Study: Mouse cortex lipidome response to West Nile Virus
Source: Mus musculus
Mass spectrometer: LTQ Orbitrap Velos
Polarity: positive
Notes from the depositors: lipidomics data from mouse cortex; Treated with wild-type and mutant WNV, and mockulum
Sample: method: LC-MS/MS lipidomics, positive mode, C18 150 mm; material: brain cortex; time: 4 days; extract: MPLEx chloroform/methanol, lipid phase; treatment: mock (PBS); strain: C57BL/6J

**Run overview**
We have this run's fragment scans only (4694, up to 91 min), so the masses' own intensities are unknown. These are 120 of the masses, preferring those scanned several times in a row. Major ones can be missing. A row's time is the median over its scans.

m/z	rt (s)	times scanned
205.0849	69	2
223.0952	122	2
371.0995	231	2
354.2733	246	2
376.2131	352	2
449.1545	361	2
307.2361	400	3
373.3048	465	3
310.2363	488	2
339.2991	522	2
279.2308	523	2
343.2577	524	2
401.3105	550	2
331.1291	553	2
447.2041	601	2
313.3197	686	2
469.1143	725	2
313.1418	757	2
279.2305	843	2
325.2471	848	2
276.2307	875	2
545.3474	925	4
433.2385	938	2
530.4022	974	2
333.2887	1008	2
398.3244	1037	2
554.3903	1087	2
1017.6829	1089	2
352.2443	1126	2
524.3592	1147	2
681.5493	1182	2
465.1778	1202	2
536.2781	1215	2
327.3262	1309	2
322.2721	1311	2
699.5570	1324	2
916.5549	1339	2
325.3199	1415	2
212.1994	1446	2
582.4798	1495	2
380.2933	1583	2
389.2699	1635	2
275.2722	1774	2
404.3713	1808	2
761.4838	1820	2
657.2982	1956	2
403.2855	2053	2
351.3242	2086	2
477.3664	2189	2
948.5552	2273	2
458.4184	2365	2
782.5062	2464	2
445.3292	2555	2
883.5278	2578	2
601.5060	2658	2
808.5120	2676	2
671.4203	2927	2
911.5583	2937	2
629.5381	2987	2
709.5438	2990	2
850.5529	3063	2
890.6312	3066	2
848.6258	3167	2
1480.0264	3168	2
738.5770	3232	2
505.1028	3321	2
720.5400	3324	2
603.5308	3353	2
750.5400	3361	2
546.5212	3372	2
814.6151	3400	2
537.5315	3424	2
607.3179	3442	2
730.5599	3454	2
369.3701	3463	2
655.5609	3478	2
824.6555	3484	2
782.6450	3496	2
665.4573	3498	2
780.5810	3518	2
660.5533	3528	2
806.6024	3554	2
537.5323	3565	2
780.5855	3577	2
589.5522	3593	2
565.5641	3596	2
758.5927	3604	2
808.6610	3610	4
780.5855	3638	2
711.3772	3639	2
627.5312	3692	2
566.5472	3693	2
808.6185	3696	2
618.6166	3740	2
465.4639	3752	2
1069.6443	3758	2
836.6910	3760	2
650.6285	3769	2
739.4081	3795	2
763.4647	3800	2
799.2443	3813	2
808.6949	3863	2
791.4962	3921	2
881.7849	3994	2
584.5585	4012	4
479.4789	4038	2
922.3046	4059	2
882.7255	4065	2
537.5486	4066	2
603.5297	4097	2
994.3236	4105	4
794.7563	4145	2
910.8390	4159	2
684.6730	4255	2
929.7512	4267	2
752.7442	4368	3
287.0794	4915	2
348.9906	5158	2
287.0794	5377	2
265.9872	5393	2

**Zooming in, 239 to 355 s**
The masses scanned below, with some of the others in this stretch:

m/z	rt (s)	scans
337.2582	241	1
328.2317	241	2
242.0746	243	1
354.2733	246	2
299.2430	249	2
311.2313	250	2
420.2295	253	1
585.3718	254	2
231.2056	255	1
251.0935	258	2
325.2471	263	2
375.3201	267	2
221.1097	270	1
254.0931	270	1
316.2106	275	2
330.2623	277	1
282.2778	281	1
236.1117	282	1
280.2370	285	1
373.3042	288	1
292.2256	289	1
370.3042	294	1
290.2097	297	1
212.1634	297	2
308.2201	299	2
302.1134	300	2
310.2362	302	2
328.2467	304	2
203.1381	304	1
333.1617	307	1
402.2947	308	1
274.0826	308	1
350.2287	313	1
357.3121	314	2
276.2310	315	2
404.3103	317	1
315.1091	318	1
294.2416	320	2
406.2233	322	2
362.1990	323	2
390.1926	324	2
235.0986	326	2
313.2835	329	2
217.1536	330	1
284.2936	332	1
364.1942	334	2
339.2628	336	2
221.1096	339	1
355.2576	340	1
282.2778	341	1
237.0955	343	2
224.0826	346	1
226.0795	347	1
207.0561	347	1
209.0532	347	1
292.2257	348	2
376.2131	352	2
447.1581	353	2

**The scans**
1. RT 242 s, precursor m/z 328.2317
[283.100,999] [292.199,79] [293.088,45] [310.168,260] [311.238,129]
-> Tentative composition C14H34NO7+. A better scan would help confirm this. Some main peaks are unassigned, so the spectrum may be mixed.

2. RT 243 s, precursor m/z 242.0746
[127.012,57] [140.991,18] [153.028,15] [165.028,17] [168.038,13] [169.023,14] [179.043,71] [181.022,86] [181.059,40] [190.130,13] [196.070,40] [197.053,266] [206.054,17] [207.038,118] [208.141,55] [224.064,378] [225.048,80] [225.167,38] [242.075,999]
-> Precursor loses NH3 to 225.048, H2O to 224.064, H2O + NH3 to 207.038, CH3NO to 197.053. No confident formula. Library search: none.

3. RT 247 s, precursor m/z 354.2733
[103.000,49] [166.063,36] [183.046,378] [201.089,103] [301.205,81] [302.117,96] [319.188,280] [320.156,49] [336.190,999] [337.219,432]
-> Ion formula C19H36N3O3+; adduct and structure open. A better scan would help confirm this. Some main peaks are unassigned, so the spectrum may be mixed.

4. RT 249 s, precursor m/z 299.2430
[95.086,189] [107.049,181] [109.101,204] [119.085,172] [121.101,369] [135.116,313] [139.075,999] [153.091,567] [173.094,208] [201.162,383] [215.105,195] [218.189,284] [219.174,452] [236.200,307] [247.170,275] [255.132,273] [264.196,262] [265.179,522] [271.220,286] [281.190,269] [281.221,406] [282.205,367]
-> By mass alone: 119.085 C9H11+, 95.086 C7H11+. No confident formula. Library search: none.

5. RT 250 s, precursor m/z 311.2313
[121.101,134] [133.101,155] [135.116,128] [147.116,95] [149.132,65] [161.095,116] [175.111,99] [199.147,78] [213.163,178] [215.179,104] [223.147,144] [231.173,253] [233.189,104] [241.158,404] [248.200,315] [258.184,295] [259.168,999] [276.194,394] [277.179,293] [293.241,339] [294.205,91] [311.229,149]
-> Precursor loses H2O + NH3 to 276.194. By mass alone: 149.132 C11H17+, 147.116 C11H15+, 135.116 C10H15+, 133.101 C10H13+, 121.101 C9H13+. Candidate ion formulas, none certain: C17H31N2O3+ 0.37. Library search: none.

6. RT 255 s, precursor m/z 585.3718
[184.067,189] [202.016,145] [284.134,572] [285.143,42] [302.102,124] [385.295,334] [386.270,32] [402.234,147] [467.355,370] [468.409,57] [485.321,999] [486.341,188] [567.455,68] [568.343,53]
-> Tentative composition C30H53N2O9+. A better scan would help confirm this.
Peaks:
  284.134 C10H22NO8+
  285.143 C13H21N2O5+
  302.102 C16H16NO5+
  385.295 C22H41O5+
  402.234 C19H34N2O7+•
  485.321 C25H45N2O7+
  486.341 C26H48NO7+ (loss of C4H5NO2)

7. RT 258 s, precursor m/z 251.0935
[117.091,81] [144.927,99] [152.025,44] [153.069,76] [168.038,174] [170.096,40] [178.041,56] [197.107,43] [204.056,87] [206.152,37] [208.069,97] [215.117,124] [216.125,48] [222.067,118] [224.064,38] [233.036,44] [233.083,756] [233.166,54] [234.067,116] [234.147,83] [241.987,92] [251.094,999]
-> C13H16ClN2O+; most likely C13H15ClN2O as [M+H]+. No structure assigned.
Peaks:
  152.025 C8H7ClN+ (loss of C5H9NO)
  153.069 C12H9+
  170.096 C12H12N+ (loss of CH4ClNO)
  178.041 C10H9ClN+ (loss of C3H7NO)
  197.107 C13H13N2+
  204.056 C12H11ClN+ (loss of CH5NO)
  215.117 C13H15N2O+ (loss of HCl)
  222.067 C12H13ClNO+ (loss of CH3N)
  233.083 C13H14ClN2+ (loss of H2O)
  234.067 C13H13ClNO+ (loss of NH3)
  251.094 C13H16ClN2O+ precursor

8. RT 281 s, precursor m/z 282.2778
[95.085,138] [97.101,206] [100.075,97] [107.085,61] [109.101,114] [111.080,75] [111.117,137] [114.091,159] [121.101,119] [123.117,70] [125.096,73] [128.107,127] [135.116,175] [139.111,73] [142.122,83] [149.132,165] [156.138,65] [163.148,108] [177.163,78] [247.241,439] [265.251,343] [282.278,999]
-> Tentatively the lipid FA 18:1 amide (C18H35NO, [M+H]+).
Peaks:
  95.085 C7H11+
  97.101 C7H13+
  100.075 C5H10NO+
  107.085 C8H11+
  109.101 C8H13+
  111.080 C7H11O+
  111.117 C8H15+
  114.091 C6H12NO+
  121.101 C9H13+
  123.117 C9H15+
  125.096 C8H13O+
  128.107 C7H14NO+
  135.116 C10H15+
  139.111 C9H15O+
  142.122 C8H16NO+
  149.132 C11H17+
  156.138 C9H18NO+
  247.241 C18H31+ (loss of H2O + NH3)
  265.251 C18H33O+ (loss of NH3)
  282.278 C18H36NO+ precursor

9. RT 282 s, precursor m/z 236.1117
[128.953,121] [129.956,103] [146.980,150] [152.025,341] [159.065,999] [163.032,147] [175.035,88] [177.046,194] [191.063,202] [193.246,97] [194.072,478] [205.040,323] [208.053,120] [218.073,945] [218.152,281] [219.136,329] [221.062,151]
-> Tentative composition C9H18NO6+. A better scan would help confirm this.

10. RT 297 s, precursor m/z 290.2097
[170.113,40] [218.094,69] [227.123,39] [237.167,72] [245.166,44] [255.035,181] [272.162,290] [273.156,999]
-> Ion formula C18H28NO2+; adduct and structure open. A better scan would help confirm this. Some main peaks are unassigned, so the spectrum may be mixed.

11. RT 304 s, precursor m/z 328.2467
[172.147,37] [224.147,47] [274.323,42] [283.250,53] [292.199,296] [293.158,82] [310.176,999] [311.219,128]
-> Ion formula C18H34NO4+; adduct and structure open. A better scan would help confirm this. Some main peaks are unassigned, so the spectrum may be mixed.

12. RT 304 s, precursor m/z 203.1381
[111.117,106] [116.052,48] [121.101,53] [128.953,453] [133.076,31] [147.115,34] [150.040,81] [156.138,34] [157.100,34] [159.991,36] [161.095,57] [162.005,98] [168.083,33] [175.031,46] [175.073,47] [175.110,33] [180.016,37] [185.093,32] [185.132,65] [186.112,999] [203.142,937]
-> Precursor loses NH3 to 186.112. No confident formula. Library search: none.

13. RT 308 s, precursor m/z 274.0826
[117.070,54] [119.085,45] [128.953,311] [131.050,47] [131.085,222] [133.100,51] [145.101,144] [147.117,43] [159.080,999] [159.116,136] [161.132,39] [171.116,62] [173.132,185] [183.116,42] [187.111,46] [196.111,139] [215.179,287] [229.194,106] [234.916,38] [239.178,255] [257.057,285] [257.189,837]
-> Precursor loses NH3 to 257.057. By mass alone: 133.100 C10H13+, 131.085 C10H11+, 117.070 C9H9+. No confident formula. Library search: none.

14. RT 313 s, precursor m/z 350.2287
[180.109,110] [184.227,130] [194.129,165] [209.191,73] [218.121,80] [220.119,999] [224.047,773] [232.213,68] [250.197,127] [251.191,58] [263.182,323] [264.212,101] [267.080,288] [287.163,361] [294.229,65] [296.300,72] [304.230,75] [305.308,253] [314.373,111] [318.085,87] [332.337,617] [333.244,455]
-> Tentative composition C18H33NNaO4+. This ion alone may not settle the call.

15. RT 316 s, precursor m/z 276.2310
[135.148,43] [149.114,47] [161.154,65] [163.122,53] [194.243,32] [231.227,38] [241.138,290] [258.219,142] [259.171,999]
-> Ion formula C18H30NO+; adduct and structure open. A better scan would help confirm this. Some main peaks are unassigned, so the spectrum may be mixed.

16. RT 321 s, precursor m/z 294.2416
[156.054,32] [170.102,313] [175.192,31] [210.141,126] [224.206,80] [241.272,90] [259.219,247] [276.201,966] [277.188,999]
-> Ion formula C18H32NO2+; adduct and structure open. A better scan would help confirm this. Some main peaks are unassigned, so the spectrum may be mixed.

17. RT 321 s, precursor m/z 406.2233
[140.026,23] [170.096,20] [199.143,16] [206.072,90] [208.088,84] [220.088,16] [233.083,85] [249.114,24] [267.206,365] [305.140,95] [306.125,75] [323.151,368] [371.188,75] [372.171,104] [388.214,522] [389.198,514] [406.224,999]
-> C22H33ClN3O2+; most likely C22H32ClN3O2 as [M+H]+. No structure assigned.
Peaks:
  140.026 C7H7ClN+
  206.072 C12H13ClN+
  208.088 C12H15ClN+
  233.083 C13H14ClN2+
  249.114 C14H18ClN2+
  267.206 C15H27N2O2+
  305.140 C17H22ClN2O+
  306.125 C17H21ClNO2+
  323.151 C17H24ClN2O2+ (loss of C5H9N)
  371.188 C22H28ClN2O+ (loss of H2O + NH3)
  388.214 C22H31ClN3O+ (loss of H2O)
  389.198 C22H30ClN2O2+ (loss of NH3)
  406.224 C22H33ClN3O2+ precursor

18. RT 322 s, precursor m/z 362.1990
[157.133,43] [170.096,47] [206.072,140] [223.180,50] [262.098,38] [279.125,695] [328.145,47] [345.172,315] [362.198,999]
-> By mass alone: 170.096 C12H12N+, 157.133 C8H17N2O+. Candidate ion formulas, none certain: C20H29ClN3O+ 0.24. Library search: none.

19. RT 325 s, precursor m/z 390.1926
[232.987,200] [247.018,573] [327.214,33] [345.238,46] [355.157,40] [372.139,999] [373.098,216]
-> Ion formula C21H29ClN3O2+; adduct and structure open. A better scan would help confirm this. Some main peaks are unassigned, so the spectrum may be mixed.

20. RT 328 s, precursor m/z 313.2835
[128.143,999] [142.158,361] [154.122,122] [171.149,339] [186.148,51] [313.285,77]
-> Tentative composition C18H37N2O2+.
Peaks:
  128.143 C8H18N+
  142.158 C9H20N+
  154.122 C9H16NO+
  171.149 C9H19N2O+
  186.148 C10H20NO2+
  313.285 C18H37N2O2+ precursor

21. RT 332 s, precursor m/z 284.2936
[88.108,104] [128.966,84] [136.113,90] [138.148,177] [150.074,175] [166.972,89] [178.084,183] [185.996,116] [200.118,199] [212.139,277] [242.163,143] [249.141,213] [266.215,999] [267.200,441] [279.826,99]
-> Tentative composition C18H38NO+.

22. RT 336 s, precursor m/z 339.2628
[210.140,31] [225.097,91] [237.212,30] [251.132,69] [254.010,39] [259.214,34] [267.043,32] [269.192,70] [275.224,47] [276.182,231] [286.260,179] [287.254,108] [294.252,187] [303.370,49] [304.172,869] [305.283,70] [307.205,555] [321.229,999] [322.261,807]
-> Tentative composition C19H35N2O3+.
Peaks:
  321.229 C19H31NO3+•
  322.261 C19H34N2O2+•

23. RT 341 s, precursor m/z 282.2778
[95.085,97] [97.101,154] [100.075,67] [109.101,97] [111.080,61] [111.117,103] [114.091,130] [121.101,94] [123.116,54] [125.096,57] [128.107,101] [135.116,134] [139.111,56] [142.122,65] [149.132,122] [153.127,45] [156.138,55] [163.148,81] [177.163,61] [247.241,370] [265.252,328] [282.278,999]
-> Tentatively the lipid FA 18:1 amide (C18H35NO, [M+H]+).
Peaks:
  95.085 C7H11+
  97.101 C7H13+
  100.075 C5H10NO+
  109.101 C8H13+
  111.080 C7H11O+
  111.117 C8H15+
  114.091 C6H12NO+
  121.101 C9H13+
  123.116 C9H15+
  125.096 C8H13O+
  128.107 C7H14NO+
  135.116 C10H15+
  139.111 C9H15O+
  142.122 C8H16NO+
  149.132 C11H17+
  153.127 C10H17O+
  156.138 C9H18NO+
  247.241 C18H31+ (loss of H2O + NH3)
  265.252 C18H33O+ (loss of NH3)
  282.278 C18H36NO+ precursor

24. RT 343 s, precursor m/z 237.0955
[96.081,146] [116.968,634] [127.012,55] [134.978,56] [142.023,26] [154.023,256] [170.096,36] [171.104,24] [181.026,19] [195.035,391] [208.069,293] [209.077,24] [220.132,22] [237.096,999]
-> No confident formula. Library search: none.

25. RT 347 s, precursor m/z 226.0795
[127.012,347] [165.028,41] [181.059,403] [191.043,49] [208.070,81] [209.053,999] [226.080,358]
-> Tentative composition C12H15ClNO+. The selected precursor is its M+2 isotope peak.

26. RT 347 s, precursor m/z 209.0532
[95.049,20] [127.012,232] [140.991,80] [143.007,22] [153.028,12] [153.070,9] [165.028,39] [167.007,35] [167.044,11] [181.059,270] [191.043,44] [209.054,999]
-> Ion formula C12H12ClO+; adduct and structure open. The selected precursor is its M+2 isotope peak.

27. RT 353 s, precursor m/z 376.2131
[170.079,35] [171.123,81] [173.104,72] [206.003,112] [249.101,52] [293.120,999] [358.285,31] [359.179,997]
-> Tentative composition C21H31ClN3O+. A better scan would help confirm this.

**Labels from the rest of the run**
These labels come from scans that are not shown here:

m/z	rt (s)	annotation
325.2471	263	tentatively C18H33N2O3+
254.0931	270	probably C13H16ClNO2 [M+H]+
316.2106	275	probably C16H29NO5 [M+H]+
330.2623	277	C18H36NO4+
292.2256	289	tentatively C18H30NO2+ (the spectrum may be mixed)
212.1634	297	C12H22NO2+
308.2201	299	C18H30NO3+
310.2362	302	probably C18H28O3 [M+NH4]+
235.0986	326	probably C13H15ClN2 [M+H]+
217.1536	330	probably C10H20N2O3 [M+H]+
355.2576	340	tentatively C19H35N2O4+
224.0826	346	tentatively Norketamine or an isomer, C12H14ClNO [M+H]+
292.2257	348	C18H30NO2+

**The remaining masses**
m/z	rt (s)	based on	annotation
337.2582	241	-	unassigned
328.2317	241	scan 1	tentatively C14H34NO7+ (the spectrum may be mixed)
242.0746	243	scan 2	unassigned
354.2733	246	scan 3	probably C19H36N3O3+ (the spectrum may be mixed)
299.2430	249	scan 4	unassigned
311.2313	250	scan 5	unassigned
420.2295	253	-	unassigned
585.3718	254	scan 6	tentatively C30H53N2O9+
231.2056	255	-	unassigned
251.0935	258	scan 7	probably C13H15ClN2O [M+H]+
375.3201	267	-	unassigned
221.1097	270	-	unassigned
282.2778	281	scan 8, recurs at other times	tentatively FA 18:1 amide, C18H35NO [M+H]+, usually a lab contaminant (perhaps background, or a peak's tail)
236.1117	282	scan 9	tentatively C9H18NO6+
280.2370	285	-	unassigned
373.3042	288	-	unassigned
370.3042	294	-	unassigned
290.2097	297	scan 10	probably C18H28NO2+ (the spectrum may be mixed)
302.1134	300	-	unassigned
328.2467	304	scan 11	probably C18H34NO4+ (the spectrum may be mixed)
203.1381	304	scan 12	unassigned
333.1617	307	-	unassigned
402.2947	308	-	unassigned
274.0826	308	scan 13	unassigned
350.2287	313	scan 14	tentatively C18H33NNaO4+
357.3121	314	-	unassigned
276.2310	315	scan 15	probably C18H30NO+ (the spectrum may be mixed)
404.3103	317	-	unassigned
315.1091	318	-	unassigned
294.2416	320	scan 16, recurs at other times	probably C18H32NO2+ (the spectrum may be mixed) (perhaps background, or a peak's tail)
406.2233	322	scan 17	probably C22H32ClN3O2 [M+H]+
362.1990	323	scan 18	unassigned
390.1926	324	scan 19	probably C21H29ClN3O2+ (the spectrum may be mixed)
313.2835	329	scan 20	tentatively C18H37N2O2+
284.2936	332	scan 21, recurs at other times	tentatively C18H38NO+ (perhaps background, or a peak's tail)
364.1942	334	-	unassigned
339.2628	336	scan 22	tentatively C19H35N2O3+
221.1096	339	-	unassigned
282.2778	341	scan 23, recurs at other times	tentatively FA 18:1 amide, C18H35NO [M+H]+, usually a lab contaminant (perhaps background, or a peak's tail)
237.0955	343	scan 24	unassigned
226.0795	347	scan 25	perhaps an isotope peak of C12H15ClNO+
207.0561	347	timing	probably [M+H-NH3]+ of the molecule that gives 224.0826 (tentatively Norketamine or an isomer)
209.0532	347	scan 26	perhaps an isotope peak of C12H12ClO+
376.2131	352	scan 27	tentatively C21H31ClN3O+
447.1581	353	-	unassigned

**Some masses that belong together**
- At 346 s, 2 masses probably come from one molecule, tentatively Norketamine or an isomer (C12H14ClNO): 224.0826 [M+H]+ and 207.0561 [M+H-NH3]+.